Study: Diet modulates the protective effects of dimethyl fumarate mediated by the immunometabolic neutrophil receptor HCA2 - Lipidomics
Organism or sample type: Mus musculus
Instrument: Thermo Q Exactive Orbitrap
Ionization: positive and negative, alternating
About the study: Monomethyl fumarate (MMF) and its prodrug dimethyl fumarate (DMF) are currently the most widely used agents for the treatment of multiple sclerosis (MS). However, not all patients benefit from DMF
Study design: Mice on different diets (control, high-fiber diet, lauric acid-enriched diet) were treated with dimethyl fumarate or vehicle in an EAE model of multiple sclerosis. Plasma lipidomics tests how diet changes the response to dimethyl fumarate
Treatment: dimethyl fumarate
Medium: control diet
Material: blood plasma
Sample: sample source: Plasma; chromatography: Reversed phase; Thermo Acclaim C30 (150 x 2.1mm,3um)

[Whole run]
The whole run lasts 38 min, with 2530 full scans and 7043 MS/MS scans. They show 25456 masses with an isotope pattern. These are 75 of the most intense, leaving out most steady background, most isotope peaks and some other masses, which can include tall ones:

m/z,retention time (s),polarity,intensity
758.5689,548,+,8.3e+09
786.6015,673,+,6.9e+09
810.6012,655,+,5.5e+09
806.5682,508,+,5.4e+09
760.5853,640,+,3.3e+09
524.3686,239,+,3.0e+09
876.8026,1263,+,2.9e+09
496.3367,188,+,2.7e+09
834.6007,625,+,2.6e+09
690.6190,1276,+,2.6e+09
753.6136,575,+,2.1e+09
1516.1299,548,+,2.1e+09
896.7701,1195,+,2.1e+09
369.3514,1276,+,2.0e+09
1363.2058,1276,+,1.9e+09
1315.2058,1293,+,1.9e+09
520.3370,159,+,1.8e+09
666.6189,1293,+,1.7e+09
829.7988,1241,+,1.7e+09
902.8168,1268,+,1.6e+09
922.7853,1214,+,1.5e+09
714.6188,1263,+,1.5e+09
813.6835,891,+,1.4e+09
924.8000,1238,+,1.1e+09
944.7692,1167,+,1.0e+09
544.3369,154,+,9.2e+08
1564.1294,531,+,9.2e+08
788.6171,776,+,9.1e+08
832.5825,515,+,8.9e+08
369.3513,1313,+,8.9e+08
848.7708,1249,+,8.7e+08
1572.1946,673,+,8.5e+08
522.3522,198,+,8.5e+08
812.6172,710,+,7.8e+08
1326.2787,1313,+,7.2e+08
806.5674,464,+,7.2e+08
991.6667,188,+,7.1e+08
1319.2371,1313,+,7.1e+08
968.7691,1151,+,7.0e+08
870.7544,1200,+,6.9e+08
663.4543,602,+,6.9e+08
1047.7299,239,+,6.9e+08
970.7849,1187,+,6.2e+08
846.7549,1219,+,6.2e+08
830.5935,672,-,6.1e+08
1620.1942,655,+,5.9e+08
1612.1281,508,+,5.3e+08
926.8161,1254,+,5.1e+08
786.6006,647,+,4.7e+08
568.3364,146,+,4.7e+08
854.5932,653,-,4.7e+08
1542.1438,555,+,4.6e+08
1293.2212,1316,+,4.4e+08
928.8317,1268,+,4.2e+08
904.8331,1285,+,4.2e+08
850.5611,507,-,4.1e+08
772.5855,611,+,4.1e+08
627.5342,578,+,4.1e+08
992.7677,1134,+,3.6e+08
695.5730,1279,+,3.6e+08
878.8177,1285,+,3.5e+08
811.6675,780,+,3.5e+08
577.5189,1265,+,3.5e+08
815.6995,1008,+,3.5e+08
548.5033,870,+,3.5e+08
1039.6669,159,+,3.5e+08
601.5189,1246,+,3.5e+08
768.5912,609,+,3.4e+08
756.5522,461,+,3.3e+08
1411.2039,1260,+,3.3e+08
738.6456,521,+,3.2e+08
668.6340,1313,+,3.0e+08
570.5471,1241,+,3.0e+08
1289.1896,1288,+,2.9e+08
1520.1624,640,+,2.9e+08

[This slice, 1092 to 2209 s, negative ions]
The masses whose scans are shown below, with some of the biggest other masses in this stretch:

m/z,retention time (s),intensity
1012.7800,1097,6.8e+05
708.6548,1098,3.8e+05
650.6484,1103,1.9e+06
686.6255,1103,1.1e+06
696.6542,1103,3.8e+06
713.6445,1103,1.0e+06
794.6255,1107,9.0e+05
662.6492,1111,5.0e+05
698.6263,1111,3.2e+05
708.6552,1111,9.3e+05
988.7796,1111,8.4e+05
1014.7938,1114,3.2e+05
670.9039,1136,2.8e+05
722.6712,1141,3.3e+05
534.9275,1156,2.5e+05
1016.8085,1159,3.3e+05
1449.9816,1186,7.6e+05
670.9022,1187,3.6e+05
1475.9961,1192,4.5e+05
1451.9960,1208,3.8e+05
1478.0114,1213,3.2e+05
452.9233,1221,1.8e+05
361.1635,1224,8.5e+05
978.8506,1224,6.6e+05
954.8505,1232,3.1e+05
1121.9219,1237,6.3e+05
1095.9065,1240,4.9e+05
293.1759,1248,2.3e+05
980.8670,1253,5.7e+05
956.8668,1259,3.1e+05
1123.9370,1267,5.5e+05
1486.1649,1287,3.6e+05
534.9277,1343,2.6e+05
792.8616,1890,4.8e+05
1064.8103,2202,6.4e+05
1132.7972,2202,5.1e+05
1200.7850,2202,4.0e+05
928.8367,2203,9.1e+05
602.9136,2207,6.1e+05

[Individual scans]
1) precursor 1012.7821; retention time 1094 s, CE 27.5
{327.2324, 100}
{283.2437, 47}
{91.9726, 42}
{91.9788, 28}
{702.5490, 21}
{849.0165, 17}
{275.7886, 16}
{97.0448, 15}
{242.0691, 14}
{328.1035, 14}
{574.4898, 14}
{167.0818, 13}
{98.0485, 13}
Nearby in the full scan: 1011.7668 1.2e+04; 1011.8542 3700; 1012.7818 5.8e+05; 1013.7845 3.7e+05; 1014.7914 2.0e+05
Ion C61H107NO8P-, likely [M-H]- of C61H108NO8P; structure open.
Possible structures for C61H108NO8P [M-H]- (probability):
- 11% CCC=CCC=CCC=CCC=CCC=CCC=CCCC(=O)OC(COC=CCCCCCCCCCCCCCCCC)COP(=O)(O)OCCNC(=O)CCCCCCCCCCCCCCC
- 10% CCC=CCC=CCC=CCC=CCC=CCC=CCCC(=O)OC(COC=CCCCCCCCCCCCCCC)COP(=O)(O)OCCNC(=O)CCCCCCCCCCCCCCCCC
- 3% CCC=CCC=CCC=CCC=CCC=CCC=CCCC(=O)OC(COC=CCCCCCCCCCCCCCCCCCC)COP(=O)(O)OCCNC(=O)CCCCCCCCCCCCC
- 3% CCC=CCC=CCC=CCC=CCC=CCC=CCCC(=O)OC(COC=CCCCCCCCCCCCCCCCCCCCC)COP(=O)(O)OCCNC(=O)CCCCCCCCCCC
- 73% other
Assigned peaks:
- 283.2437 = C21H31-

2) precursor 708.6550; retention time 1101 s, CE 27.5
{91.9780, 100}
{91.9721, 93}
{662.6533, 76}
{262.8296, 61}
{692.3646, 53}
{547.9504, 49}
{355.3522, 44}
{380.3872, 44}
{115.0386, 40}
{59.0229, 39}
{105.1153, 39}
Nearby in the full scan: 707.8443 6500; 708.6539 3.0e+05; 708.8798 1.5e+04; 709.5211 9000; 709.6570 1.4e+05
Best ion formula, uncertain: C44H86NO5-. A better scan would help confirm this. Much of the strong signal is not assigned to this ion.

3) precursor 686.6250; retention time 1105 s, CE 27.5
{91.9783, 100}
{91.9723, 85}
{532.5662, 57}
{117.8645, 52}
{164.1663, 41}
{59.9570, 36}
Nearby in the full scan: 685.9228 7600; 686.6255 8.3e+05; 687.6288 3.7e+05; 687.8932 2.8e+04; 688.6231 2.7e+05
Likely inorganic or metal-containing ion.

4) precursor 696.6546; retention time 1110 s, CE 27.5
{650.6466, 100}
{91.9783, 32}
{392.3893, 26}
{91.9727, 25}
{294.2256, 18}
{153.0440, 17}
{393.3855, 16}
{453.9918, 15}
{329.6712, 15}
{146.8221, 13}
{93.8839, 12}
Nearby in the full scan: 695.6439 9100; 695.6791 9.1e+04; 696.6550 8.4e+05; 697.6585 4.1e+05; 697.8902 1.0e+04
Best ion formula, uncertain: C43H86NO5-.

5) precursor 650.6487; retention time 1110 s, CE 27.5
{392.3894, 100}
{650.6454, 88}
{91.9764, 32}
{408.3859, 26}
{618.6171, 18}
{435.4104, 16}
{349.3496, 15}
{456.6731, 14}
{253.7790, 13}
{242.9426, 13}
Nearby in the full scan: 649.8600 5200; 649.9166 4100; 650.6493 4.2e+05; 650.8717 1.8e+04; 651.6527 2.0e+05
Elutes with scan 4, and the two masses fit one molecule, C42H85NO3, as [M+HCOO]- there and [M-H]- here. Tentatively the lipid Cer 42:0;O2 (C42H85NO3, [M-H]-).
Assigned peaks:
- 650.6454 = precursor
- 618.6171 = C41H80NO2- (loss of CH4O)
- 408.3859 = C26H50NO2-
- 392.3894 = C26H50NO-
- 349.3496 = C24H45O-

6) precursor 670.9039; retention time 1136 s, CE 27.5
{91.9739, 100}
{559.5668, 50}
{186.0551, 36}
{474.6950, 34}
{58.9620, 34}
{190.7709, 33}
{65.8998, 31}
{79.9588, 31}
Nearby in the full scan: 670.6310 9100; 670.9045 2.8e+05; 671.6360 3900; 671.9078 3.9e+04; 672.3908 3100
Likely inorganic or metal-containing ion.

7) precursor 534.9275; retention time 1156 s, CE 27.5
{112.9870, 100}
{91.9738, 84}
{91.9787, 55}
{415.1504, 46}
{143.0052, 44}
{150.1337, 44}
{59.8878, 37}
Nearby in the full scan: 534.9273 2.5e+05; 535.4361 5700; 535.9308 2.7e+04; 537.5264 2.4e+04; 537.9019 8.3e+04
Likely inorganic or metal-containing ion.

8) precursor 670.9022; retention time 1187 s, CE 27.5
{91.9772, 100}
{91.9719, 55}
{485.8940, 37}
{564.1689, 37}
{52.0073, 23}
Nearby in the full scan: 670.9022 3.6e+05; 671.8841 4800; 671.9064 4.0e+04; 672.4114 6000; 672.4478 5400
Likely inorganic or metal-containing ion.

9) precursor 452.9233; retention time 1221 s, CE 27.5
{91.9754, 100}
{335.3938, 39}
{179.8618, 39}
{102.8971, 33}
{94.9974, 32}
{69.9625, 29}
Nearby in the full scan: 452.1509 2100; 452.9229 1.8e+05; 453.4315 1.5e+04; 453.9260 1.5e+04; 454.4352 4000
Likely inorganic or metal-containing ion.

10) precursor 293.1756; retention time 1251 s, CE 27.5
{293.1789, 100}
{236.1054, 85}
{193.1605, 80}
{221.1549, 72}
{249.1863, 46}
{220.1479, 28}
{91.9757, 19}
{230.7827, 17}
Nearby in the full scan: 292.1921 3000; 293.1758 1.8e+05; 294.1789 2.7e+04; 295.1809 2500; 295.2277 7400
Likely CC(C)(C)C1=CC(O)(CCC(=O)O)C=C(C(C)(C)C)C1=O or a close isomer (C17H26O4, [M-H]-). Class: Prenol lipids.
Possible structures for C17H26O4 [M-H]- (probability):
- 43% CC(C)(C)C1=CC(O)(CCC(=O)O)C=C(C(C)(C)C)C1=O
- 57% other
Assigned peaks:
- 293.1789 = precursor
- 249.1863 = C16H25O2- (loss of CO2)
- 236.1054 = C13H16O4-•
- 221.1549 = C14H21O2- (loss of C3H4O2)
- 220.1479 = C14H20O2-•
- 193.1605 = C13H21O-

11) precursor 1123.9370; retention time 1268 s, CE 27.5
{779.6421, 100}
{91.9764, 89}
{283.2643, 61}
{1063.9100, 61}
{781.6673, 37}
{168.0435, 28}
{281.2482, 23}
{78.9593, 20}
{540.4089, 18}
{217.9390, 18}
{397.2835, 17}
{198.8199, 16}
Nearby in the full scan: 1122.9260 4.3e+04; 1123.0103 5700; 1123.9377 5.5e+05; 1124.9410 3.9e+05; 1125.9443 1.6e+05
Best ion formula, uncertain: C66H128N2O9P-.
Possible structures for C65H127N2O7P [M+HCOO]- (probability):
- 10% CCCCCCCCC=CCCCCCCCCCCCCCC(=O)NC(COP(=O)([O-])OCC[N+](C)(C)C)C(C=CCCCCCCCCCCCCC)OC(=O)CCCCCCCCCCCCCCCCC
- 8% CCCCCCCCC=CCCCCCCCCCCCCCCCC(=O)NC(COP(=O)([O-])OCC[N+](C)(C)C)C(C=CCCCCCCCCCCC)OC(=O)CCCCCCCCCCCCCCCCC
- 82% other
Assigned peaks:
- 1063.9100 = C65H124O8P- (loss of CH4N2O)
- 283.2643 = C18H35O2-
- 281.2482 = C18H33O2-
- 168.0435 = C4H11NO4P-
- 78.9593 = O3P-

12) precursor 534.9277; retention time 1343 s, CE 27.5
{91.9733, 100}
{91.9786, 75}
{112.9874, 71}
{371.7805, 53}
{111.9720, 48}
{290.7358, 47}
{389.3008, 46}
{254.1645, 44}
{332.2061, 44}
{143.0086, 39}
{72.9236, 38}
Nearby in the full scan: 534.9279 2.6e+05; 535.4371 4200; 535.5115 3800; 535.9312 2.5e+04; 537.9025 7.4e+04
Likely inorganic or metal-containing ion.

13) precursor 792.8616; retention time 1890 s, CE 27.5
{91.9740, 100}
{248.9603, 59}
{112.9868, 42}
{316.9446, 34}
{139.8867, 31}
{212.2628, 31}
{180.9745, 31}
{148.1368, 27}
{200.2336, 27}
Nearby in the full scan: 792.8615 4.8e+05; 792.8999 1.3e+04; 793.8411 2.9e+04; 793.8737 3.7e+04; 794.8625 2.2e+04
Probably not a sample metabolite as such: salt cluster ion, C12H12O24Na11-.

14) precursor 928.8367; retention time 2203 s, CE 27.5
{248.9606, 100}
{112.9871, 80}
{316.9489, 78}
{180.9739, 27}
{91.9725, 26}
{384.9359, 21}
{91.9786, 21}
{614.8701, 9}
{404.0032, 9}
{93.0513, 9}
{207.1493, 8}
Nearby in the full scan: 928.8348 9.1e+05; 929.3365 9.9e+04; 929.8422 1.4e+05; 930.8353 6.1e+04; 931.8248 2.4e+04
Probably not a sample metabolite as such: salt cluster ion, C14H10O24F6Na11-.

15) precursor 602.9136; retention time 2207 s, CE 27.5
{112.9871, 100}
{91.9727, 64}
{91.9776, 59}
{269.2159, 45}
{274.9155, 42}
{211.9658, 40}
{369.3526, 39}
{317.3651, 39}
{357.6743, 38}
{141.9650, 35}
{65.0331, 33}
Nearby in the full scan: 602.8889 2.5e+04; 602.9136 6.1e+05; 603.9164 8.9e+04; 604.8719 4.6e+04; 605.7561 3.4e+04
Likely inorganic or metal-containing ion.

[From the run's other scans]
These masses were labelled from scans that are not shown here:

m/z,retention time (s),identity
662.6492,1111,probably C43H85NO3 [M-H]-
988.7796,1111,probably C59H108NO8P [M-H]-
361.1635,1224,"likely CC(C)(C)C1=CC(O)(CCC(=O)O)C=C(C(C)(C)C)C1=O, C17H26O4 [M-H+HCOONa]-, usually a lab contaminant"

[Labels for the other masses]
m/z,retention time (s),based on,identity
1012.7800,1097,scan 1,probably C61H108NO8P [M-H]-
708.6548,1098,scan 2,tentatively C44H86NO5- (the spectrum may be mixed)
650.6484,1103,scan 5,"tentatively Cer 42:0;O2, C42H85NO3 [M-H]-"
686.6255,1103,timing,probably [M+Cl]- of the molecule that gives 650.6484 (tentatively Cer 42:0;O2)
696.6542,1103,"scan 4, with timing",probably [M+HCOO]- of the molecule that gives 650.6484 (tentatively Cer 42:0;O2)
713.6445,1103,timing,probably [M+NO3]- of the molecule that gives 650.6484 (tentatively Cer 42:0;O2)
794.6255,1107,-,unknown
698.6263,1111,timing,probably [M+Cl]- of the molecule that gives 662.6492 (C43H85NO3)
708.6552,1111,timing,probably [M+HCOO]- of the molecule that gives 662.6492 (C43H85NO3)
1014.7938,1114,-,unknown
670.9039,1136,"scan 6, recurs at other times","probably an inorganic or metal-containing ion (perhaps background, or a peak's tail)"
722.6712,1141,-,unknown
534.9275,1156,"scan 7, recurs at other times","probably an inorganic or metal-containing ion (perhaps background, or a peak's tail)"
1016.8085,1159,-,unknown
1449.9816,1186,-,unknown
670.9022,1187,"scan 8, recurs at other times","probably an inorganic or metal-containing ion (perhaps background, or a peak's tail)"
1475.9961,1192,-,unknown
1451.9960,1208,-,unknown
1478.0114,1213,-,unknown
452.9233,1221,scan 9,probably an inorganic or metal-containing ion
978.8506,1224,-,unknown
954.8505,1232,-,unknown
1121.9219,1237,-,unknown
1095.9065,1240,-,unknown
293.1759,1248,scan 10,"likely CC(C)(C)C1=CC(O)(CCC(=O)O)C=C(C(C)(C)C)C1=O or an isomer, C17H26O4 [M-H]-, usually a lab contaminant"
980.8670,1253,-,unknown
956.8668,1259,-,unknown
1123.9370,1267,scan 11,tentatively C66H128N2O9P-
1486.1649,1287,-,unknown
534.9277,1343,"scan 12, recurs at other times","probably an inorganic or metal-containing ion (perhaps background, or a peak's tail)"
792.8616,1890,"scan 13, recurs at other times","probably a salt cluster ion (perhaps background, or a peak's tail)"
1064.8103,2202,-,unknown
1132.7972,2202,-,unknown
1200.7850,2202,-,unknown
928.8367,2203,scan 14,probably a salt cluster ion
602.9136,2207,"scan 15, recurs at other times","probably an inorganic or metal-containing ion (perhaps background, or a peak's tail)"

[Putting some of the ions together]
- At 1103 s, 4 masses probably come from one molecule, tentatively Cer 42:0;O2 (C42H85NO3): 650.6484 [M-H]-, 696.6542 [M+HCOO]-, 686.6255 [M+Cl]- and 713.6445 [M+NO3]-.
- At 1111 s, 3 masses probably come from one molecule, C43H85NO3: 662.6492 [M-H]-, 708.6552 [M+HCOO]- and 698.6263 [M+Cl]-.